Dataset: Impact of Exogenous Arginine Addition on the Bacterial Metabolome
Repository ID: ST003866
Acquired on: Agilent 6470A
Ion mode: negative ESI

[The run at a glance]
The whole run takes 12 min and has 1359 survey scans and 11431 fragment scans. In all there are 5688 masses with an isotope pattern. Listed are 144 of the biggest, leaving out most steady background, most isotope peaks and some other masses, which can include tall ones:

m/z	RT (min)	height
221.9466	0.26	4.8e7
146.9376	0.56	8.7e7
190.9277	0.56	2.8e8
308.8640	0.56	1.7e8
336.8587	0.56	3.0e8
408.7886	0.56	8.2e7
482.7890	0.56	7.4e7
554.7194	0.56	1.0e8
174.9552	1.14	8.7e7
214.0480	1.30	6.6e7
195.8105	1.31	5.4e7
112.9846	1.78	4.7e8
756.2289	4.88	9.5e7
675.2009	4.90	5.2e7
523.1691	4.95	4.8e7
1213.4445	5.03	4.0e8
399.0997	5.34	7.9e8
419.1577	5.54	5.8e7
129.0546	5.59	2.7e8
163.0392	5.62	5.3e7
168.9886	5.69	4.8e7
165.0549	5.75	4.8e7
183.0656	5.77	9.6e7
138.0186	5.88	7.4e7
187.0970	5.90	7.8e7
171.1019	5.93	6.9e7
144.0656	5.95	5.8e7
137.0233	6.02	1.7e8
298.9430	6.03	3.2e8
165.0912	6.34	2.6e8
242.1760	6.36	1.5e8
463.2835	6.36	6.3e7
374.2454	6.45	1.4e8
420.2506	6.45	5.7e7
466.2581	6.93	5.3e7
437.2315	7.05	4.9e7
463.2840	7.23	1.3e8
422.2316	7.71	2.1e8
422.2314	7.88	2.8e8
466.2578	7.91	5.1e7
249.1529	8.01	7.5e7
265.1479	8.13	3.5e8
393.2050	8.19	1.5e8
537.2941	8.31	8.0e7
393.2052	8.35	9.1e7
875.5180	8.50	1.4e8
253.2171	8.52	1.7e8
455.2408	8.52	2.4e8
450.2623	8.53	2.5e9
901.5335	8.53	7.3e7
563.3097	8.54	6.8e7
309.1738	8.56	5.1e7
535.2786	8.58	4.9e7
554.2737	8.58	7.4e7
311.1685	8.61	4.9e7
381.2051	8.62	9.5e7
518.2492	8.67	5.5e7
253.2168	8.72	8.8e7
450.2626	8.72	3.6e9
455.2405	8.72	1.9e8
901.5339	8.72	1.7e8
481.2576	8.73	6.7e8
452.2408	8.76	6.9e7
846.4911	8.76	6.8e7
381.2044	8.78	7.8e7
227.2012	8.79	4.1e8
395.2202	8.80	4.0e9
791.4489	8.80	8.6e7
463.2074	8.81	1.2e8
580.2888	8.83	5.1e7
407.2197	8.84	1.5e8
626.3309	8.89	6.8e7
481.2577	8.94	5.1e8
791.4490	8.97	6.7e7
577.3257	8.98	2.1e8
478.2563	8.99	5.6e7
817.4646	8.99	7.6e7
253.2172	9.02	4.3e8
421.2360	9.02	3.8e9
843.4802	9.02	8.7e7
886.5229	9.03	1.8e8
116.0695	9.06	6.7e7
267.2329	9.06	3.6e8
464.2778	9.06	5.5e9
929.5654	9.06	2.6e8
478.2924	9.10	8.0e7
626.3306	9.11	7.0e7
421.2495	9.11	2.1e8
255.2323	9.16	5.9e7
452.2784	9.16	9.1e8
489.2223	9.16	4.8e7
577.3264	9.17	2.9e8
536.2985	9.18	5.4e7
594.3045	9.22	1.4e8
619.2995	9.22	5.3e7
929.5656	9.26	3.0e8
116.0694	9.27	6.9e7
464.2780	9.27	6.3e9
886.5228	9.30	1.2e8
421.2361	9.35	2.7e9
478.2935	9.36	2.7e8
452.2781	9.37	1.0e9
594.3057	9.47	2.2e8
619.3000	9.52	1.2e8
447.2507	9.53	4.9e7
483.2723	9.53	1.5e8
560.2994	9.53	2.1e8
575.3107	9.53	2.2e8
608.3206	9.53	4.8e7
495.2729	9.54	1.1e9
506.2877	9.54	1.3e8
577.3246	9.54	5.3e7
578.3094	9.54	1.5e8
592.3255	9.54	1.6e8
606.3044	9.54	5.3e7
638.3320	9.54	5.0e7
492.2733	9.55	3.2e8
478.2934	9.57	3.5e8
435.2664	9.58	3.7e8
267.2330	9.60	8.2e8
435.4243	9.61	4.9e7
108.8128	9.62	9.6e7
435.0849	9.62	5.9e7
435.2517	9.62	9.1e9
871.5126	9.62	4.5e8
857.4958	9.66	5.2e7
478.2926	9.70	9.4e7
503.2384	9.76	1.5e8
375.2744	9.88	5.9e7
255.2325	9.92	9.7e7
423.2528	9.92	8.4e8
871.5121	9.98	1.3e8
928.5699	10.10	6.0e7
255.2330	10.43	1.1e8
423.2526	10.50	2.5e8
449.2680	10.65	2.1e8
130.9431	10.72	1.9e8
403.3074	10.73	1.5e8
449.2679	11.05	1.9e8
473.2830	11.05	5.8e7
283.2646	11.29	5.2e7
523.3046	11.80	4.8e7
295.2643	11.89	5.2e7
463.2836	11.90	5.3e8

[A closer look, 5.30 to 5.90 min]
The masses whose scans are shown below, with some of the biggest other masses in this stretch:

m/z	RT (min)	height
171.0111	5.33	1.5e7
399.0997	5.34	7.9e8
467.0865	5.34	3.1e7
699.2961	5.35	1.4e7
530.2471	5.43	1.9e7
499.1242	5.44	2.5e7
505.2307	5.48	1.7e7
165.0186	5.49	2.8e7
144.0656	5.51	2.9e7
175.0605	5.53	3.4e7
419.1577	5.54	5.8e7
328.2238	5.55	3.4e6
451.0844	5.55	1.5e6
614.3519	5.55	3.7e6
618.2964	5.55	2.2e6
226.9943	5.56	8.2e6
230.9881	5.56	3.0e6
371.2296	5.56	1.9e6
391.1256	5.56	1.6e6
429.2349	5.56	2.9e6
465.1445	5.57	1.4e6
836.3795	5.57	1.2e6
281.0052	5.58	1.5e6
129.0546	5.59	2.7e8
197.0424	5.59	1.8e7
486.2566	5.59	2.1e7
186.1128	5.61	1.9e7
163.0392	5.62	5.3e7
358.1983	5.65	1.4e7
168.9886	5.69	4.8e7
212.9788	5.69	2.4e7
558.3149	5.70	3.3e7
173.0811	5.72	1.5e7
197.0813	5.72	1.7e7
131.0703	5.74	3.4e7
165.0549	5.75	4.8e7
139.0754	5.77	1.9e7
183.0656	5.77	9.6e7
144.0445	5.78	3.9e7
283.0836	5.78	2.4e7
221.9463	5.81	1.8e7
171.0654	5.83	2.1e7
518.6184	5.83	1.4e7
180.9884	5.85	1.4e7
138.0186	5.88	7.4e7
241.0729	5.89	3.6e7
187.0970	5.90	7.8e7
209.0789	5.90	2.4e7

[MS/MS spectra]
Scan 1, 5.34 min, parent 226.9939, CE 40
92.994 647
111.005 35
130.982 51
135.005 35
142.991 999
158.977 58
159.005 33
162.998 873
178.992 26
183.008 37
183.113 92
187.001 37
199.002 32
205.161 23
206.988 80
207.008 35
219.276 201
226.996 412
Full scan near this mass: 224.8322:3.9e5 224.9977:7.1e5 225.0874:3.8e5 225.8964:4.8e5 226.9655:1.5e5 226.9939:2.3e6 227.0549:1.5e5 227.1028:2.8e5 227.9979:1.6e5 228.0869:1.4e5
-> The ion is C5H2F7O2-.
Annotated peaks: 226.996 precursor; 206.988 C5HF6O2- (HF lost); 162.998 C4HF6- (CHFO2 lost); 142.991 C4F5- (CH2F2O2 lost); 92.994 C3F3- (C2H2F4O2 lost)

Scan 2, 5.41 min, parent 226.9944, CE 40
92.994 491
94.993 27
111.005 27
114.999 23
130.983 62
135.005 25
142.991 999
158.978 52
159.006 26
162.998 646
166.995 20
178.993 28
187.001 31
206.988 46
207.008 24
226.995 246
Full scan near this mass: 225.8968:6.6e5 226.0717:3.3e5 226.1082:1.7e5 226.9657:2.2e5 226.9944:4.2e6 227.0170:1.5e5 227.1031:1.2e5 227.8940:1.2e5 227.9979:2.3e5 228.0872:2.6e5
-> The ion is C5H2F7O2-.
Annotated peaks: 226.995 precursor; 206.988 C5HF6O2- (HF lost); 162.998 C4HF6- (CHFO2 lost); 142.991 C4F5- (CH2F2O2 lost); 92.994 C3F3- (C2H2F4O2 lost)

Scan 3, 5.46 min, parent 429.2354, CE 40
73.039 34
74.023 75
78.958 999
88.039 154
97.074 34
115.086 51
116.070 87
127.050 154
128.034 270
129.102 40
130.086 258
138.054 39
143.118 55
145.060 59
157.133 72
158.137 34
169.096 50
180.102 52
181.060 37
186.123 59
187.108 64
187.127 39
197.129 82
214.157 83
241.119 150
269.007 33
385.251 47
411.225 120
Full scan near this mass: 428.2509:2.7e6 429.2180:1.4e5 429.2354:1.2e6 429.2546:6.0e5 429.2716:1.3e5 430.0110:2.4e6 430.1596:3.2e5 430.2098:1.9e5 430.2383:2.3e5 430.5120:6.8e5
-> Unknown. The spectrum may be mixed.

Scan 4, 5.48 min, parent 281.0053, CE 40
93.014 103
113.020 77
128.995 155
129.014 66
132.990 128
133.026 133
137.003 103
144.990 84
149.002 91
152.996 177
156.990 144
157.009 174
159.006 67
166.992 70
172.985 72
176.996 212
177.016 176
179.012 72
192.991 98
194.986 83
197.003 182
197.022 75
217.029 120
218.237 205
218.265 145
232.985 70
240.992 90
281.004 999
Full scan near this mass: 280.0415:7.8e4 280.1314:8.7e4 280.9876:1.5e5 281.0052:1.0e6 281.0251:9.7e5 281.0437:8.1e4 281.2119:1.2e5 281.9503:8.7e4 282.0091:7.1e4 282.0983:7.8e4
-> Best ion formula, uncertain: C8H4F7O3-. This ion alone may not settle the call. The spectrum may be mixed.
Annotated peaks: 281.004 precursor; 172.985 C4HF4O3- (C4H3F3 lost); 159.006 C4H3F4O2- (C4HF3O lost); 156.990 C4HF4O2- (C4H3F3O lost); 133.026 C6H4F3- (C2F4O3 lost); 132.990 C5F3O- (C3H4F4O2 lost); 129.014 C6H3F2O- (C2HF5O2 lost); 113.020 C6H3F2- (C2HF5O3 lost)

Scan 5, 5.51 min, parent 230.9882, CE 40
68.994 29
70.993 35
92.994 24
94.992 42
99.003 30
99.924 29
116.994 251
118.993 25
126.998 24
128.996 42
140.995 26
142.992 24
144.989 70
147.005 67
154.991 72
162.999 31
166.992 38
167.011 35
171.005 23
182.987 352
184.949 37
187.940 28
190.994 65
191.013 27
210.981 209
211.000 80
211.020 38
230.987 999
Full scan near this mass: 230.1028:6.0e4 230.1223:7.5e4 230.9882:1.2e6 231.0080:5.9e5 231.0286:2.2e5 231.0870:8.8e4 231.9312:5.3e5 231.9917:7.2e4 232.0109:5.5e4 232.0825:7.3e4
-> Likely formula C7H2F6O2 ([M-H]-, ion C7HF6O2-). This scan alone may not settle the call.
Annotated peaks: 230.987 precursor; 210.981 C7F5O2- (HF lost); 154.991 C5F5- (C2HFO2 lost); 142.992 C4F5- (C3HFO2 lost); 118.993 C4HF2O2- (C3F4 lost); 116.994 C5F3- (C2HF3O2 lost); 92.994 C3F3- (C4HF3O2 lost); 70.993 C3FO- (C4HF5O lost)

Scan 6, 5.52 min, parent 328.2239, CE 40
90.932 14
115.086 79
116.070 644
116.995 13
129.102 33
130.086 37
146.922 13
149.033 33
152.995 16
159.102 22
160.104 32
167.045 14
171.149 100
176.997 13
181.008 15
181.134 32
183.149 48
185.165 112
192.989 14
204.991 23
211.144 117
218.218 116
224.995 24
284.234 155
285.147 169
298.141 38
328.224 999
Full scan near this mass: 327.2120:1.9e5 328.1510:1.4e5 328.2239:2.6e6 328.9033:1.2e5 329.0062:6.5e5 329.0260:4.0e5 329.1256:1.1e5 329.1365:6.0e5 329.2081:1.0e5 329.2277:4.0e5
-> Likely formula C16H31N3O4 ([M-H]-, ion C16H30N3O4-).
Annotated peaks: 328.224 precursor; 284.234 C15H30N3O2- (CO2 lost); 211.144 C11H19N2O2- (C5H11NO2 lost); 185.165 C10H21N2O- (C6H9NO3 lost); 183.149 C10H19N2O- (C6H11NO3 lost); 181.134 C10H17N2O- (C6H13NO3 lost); 171.149 C9H19N2O- (C7H11NO3 lost); 130.086 C6H12NO2- (C10H18N2O2 lost); 129.102 C6H13N2O- (C10H17NO3 lost); 116.070 C5H10NO2-; 115.086 C5H11N2O-

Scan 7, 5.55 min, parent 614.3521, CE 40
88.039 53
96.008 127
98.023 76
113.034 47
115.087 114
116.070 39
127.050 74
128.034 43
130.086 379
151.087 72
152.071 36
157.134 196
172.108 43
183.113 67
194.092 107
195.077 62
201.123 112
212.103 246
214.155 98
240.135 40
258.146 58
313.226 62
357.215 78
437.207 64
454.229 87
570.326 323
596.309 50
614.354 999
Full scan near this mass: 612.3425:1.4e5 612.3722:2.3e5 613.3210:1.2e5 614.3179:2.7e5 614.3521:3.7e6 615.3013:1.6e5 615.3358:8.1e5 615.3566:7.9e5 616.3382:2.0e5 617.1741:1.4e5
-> No annotation.

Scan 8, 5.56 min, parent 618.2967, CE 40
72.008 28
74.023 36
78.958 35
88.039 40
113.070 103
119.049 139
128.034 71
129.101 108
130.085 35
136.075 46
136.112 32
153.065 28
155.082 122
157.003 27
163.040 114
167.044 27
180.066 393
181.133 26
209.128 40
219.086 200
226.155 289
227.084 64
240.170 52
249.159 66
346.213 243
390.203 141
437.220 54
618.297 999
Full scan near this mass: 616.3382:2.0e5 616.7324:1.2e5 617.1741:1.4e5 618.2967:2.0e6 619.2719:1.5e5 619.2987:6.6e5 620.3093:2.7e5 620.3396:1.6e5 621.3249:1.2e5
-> Unassigned.

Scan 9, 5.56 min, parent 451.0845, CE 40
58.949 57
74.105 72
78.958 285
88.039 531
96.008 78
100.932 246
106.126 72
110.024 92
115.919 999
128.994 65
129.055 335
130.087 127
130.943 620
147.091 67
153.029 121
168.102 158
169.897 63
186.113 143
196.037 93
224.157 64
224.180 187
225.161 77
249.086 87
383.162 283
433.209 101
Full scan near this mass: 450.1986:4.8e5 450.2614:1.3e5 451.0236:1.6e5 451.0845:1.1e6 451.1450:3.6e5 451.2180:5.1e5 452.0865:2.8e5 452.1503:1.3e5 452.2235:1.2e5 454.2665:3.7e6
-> Unknown. The spectrum may be mixed.

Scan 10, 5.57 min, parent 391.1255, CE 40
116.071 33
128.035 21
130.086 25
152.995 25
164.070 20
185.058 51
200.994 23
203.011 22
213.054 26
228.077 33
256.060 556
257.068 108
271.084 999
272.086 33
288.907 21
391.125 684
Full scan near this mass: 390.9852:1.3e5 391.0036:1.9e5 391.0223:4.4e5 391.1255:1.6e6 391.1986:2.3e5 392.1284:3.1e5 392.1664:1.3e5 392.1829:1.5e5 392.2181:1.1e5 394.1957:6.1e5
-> Likely formula C17H20N4O7 ([M-H]-, ion C17H19N4O7-). Class: Pteridines and derivatives.
Annotated peaks: 391.125 precursor; 256.060 C14H10NO4- (C3H9N3O3 lost)
Ranked candidates for C17H20N4O7 [M-H]-: Cc1cc2nc3c(=O)[nH]c(=O)nc-3n(CC(O)C(O)C(O)CO)c2cc1CO, p=38%; COc1cc2c(cc1C)nc1c(=O)[nH]c(=O)nc-1n2CC(O)C(O)C(O)CO, p=9%; not listed, p=53%

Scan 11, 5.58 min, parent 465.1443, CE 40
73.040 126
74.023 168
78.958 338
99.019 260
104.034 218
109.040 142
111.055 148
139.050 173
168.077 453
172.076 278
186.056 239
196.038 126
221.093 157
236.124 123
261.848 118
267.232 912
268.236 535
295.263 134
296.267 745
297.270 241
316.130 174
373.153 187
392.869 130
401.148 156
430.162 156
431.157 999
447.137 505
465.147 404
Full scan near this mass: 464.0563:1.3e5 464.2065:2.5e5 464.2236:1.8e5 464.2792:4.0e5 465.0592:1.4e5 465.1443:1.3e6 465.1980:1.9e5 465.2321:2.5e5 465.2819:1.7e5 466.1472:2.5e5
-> Unknown.

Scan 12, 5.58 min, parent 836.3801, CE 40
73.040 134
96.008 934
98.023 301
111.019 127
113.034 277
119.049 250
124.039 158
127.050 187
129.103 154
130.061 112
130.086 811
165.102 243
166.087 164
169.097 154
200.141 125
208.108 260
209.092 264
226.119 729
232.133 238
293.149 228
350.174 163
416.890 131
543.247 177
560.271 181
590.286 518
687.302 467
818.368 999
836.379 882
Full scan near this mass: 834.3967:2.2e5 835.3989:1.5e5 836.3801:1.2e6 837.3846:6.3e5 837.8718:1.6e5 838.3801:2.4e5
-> Losses from the precursor: H2O to 818.368.

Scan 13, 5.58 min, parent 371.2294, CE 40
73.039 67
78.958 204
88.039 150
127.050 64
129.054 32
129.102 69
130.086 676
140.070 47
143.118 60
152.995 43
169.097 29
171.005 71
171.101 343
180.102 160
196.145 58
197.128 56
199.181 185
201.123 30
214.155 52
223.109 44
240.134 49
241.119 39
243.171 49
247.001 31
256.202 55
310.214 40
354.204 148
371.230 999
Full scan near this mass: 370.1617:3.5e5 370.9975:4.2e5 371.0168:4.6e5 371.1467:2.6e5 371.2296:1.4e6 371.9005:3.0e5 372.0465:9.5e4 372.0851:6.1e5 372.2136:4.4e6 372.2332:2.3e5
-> Likely formula C17H32N4O5 ([M-H]-, ion C17H31N4O5-).
Annotated peaks: 371.230 precursor; 256.202 C13H26N3O2- (C4H5NO3 lost); 243.171 C12H23N2O3- (C5H8N2O2 lost); 241.119 C11H17N2O4- (C6H14N2O lost); 240.134 C11H18N3O3- (C6H13NO2 lost); 223.109 C11H15N2O3- (C6H16N2O2 lost); 214.155 C10H20N3O2- (C7H11NO3 lost); 201.123 C9H17N2O3- (C8H14N2O2 lost); 199.181 C11H23N2O- (C6H8N2O4 lost); 197.128 C10H17N2O2- (C7H14N2O3 lost); 196.145 C10H18N3O- (C7H13NO4 lost); 180.102 C10H14NO2- (C7H17N3O3 lost); 171.101 C9H15O3-; 169.097 C8H13N2O2-; 143.118 C7H15N2O-; 140.070 C7H10NO2-; 130.086 C6H12NO2-; 129.102 C6H13N2O-; 129.054 C6H9O3-; 127.050 C5H7N2O2-; 88.039 C3H6NO2-; 73.039 C2H5N2O-

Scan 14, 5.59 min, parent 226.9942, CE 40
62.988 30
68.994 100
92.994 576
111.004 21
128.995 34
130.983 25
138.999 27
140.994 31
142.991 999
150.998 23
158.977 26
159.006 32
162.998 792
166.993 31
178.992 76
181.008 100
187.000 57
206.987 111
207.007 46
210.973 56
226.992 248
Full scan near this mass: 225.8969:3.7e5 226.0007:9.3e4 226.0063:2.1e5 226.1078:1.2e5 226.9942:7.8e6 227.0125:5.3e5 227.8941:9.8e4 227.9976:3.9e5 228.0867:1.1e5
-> The ion is C5H2F7O2-.
Annotated peaks: 226.992 precursor; 206.987 C5HF6O2- (HF lost); 178.992 C4HF6O- (CHFO lost); 162.998 C4HF6- (CHFO2 lost); 142.991 C4F5- (CH2F2O2 lost); 92.994 C3F3- (C2H2F4O2 lost); 68.994 CF3- (C4H2F4O2 lost)

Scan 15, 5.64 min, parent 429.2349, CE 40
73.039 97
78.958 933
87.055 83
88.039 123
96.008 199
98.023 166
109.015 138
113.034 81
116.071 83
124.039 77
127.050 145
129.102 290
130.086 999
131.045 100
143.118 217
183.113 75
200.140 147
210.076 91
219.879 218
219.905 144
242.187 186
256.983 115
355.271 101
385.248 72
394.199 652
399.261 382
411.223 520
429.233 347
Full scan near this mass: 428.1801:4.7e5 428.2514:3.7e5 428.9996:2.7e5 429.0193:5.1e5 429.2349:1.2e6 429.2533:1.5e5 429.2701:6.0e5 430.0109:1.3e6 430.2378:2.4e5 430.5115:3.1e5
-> Best ion formula, uncertain: C19H33N4O7-. The spectrum may be mixed.
Annotated peaks: 429.233 precursor; 411.223 C19H31N4O6- (H2O lost); 210.076 C10H12NO4-; 200.140 C9H18N3O2-; 183.113 C9H15N2O2-; 143.118 C7H15N2O-; 131.045 C4H7N2O3-; 130.086 C6H12NO2-; 129.102 C6H13N2O-; 127.050 C5H7N2O2-; 124.039 C6H6NO2-; 116.071 C5H10NO2-; 113.034 C4H5N2O2-; 98.023 C4H4NO2-; 96.008 C4H2NO2-; 87.055 C3H7N2O-; 73.039 C2H5N2O-

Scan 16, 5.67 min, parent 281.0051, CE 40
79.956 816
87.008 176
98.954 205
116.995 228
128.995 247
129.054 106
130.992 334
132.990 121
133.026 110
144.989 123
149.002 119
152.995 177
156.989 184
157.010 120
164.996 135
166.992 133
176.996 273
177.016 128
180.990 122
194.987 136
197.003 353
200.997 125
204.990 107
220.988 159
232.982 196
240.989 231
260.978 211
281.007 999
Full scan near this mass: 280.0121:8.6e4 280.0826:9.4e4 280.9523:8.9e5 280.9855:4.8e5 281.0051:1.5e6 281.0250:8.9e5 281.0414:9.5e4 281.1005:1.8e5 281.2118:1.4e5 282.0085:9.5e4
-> Best ion formula, uncertain: C8H4F7O3-. This ion alone may not settle the call. The spectrum may be mixed.
Annotated peaks: 281.007 precursor; 232.982 C7F7O- (CH4O2 lost); 180.990 C6HF4O2- (C2H3F3O lost); 164.996 C6HF4O- (C2H3F3O2 lost); 156.989 C2F7- (C6H4O3 lost); 133.026 C6H4F3- (C2F4O3 lost); 132.990 C5F3O- (C3H4F4O2 lost); 116.995 C5F3- (C3H4F4O3 lost); 87.008 C3H3O3- (C5HF7 lost)

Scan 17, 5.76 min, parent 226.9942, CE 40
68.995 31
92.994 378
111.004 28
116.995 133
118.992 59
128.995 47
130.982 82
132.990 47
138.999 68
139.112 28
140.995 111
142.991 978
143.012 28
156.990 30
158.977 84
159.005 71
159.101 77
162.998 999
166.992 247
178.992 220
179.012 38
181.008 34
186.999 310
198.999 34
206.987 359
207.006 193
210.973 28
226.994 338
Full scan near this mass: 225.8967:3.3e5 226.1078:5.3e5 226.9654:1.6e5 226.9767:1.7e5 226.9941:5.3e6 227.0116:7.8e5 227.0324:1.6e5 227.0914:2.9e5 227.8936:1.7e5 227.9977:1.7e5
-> The ion is C5H2F7O2-.
Annotated peaks: 226.994 precursor; 206.987 C5HF6O2- (HF lost); 178.992 C4HF6O- (CHFO lost); 166.992 C3HF6O- (C2HFO lost); 162.998 C4HF6- (CHFO2 lost); 142.991 C4F5- (CH2F2O2 lost); 116.995 C5F3-; 92.994 C3F3- (C2H2F4O2 lost)

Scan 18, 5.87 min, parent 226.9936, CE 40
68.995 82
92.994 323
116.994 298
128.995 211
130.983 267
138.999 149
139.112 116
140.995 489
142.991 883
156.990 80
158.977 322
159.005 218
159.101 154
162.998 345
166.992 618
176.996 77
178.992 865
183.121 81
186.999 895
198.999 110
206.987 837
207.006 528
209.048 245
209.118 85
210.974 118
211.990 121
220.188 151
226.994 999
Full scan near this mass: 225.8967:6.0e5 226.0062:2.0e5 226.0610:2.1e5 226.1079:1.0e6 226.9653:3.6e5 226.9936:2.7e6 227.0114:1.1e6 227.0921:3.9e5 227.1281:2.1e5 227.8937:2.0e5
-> Best ion formula, uncertain: C5H2F7O2-.
Annotated peaks: 226.994 precursor; 206.987 C5HF6O2- (HF lost); 198.999 C4H2F7O- (CO lost); 178.992 C4HF6O- (CHFO lost); 176.996 C4H2F5O2- (CF2 lost); 166.992 C3HF6O- (C2HFO lost); 162.998 C4HF6- (CHFO2 lost); 156.990 C4HF4O2- (CHF3 lost); 142.991 C4F5- (CH2F2O2 lost); 116.994 C5F3-; 92.994 C3F3- (C2H2F4O2 lost); 68.995 CF3- (C4H2F4O2 lost)

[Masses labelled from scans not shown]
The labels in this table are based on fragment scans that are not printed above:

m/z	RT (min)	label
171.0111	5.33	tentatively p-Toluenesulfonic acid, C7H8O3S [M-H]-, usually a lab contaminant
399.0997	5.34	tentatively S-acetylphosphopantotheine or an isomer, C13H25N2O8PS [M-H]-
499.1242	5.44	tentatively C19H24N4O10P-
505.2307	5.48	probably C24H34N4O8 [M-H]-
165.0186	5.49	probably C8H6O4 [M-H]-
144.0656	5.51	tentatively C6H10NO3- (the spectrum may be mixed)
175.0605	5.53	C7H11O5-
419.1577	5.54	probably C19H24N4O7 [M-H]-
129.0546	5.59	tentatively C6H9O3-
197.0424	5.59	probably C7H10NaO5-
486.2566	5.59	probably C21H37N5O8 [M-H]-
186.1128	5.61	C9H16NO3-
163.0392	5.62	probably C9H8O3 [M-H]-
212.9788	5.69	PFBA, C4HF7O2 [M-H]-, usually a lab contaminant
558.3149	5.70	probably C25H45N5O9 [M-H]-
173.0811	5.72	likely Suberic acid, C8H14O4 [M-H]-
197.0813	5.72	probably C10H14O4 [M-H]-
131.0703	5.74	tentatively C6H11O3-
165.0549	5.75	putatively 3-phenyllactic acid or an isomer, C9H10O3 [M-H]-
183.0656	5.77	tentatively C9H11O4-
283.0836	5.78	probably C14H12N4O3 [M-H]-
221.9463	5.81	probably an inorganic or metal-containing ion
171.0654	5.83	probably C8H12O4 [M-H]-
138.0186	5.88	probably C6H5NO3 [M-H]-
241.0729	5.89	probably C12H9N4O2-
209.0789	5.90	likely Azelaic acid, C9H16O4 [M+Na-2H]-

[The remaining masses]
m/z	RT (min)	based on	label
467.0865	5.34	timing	probably [M-H+HCOONa]- of the molecule that gives 399.0997 (tentatively S-acetylphosphopantotheine or an isomer)
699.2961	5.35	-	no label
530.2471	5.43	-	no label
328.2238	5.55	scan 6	probably C16H31N3O4 [M-H]-
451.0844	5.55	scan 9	no label
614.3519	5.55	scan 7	no label
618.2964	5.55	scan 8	no label
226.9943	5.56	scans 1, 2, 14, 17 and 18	C5H2F7O2-
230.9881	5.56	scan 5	probably C7H2F6O2 [M-H]-
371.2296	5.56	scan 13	probably C17H32N4O5 [M-H]-
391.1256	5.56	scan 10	probably C17H20N4O7 [M-H]-
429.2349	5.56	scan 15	tentatively C19H33N4O7- (the spectrum may be mixed)
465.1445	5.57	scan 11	no label
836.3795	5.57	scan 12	no label
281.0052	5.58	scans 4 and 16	tentatively C8H4F7O3- (the spectrum may be mixed)
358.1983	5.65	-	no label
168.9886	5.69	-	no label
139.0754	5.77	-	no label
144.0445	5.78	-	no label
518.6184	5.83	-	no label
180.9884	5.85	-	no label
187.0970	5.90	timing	probably [M-H]- of the molecule that gives 209.0789 (likely Azelaic acid)

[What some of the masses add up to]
- At 5.34 min, 2 masses probably come from one molecule, tentatively S-acetylphosphopantotheine or an isomer (C13H25N2O8PS): 399.0997 [M-H]- and 467.0865 [M-H+HCOONa]-.
- At 5.90 min, 2 masses probably come from one molecule, likely Azelaic acid (C9H16O4): 209.0789 [M+Na-2H]- and 187.0970 [M-H]-.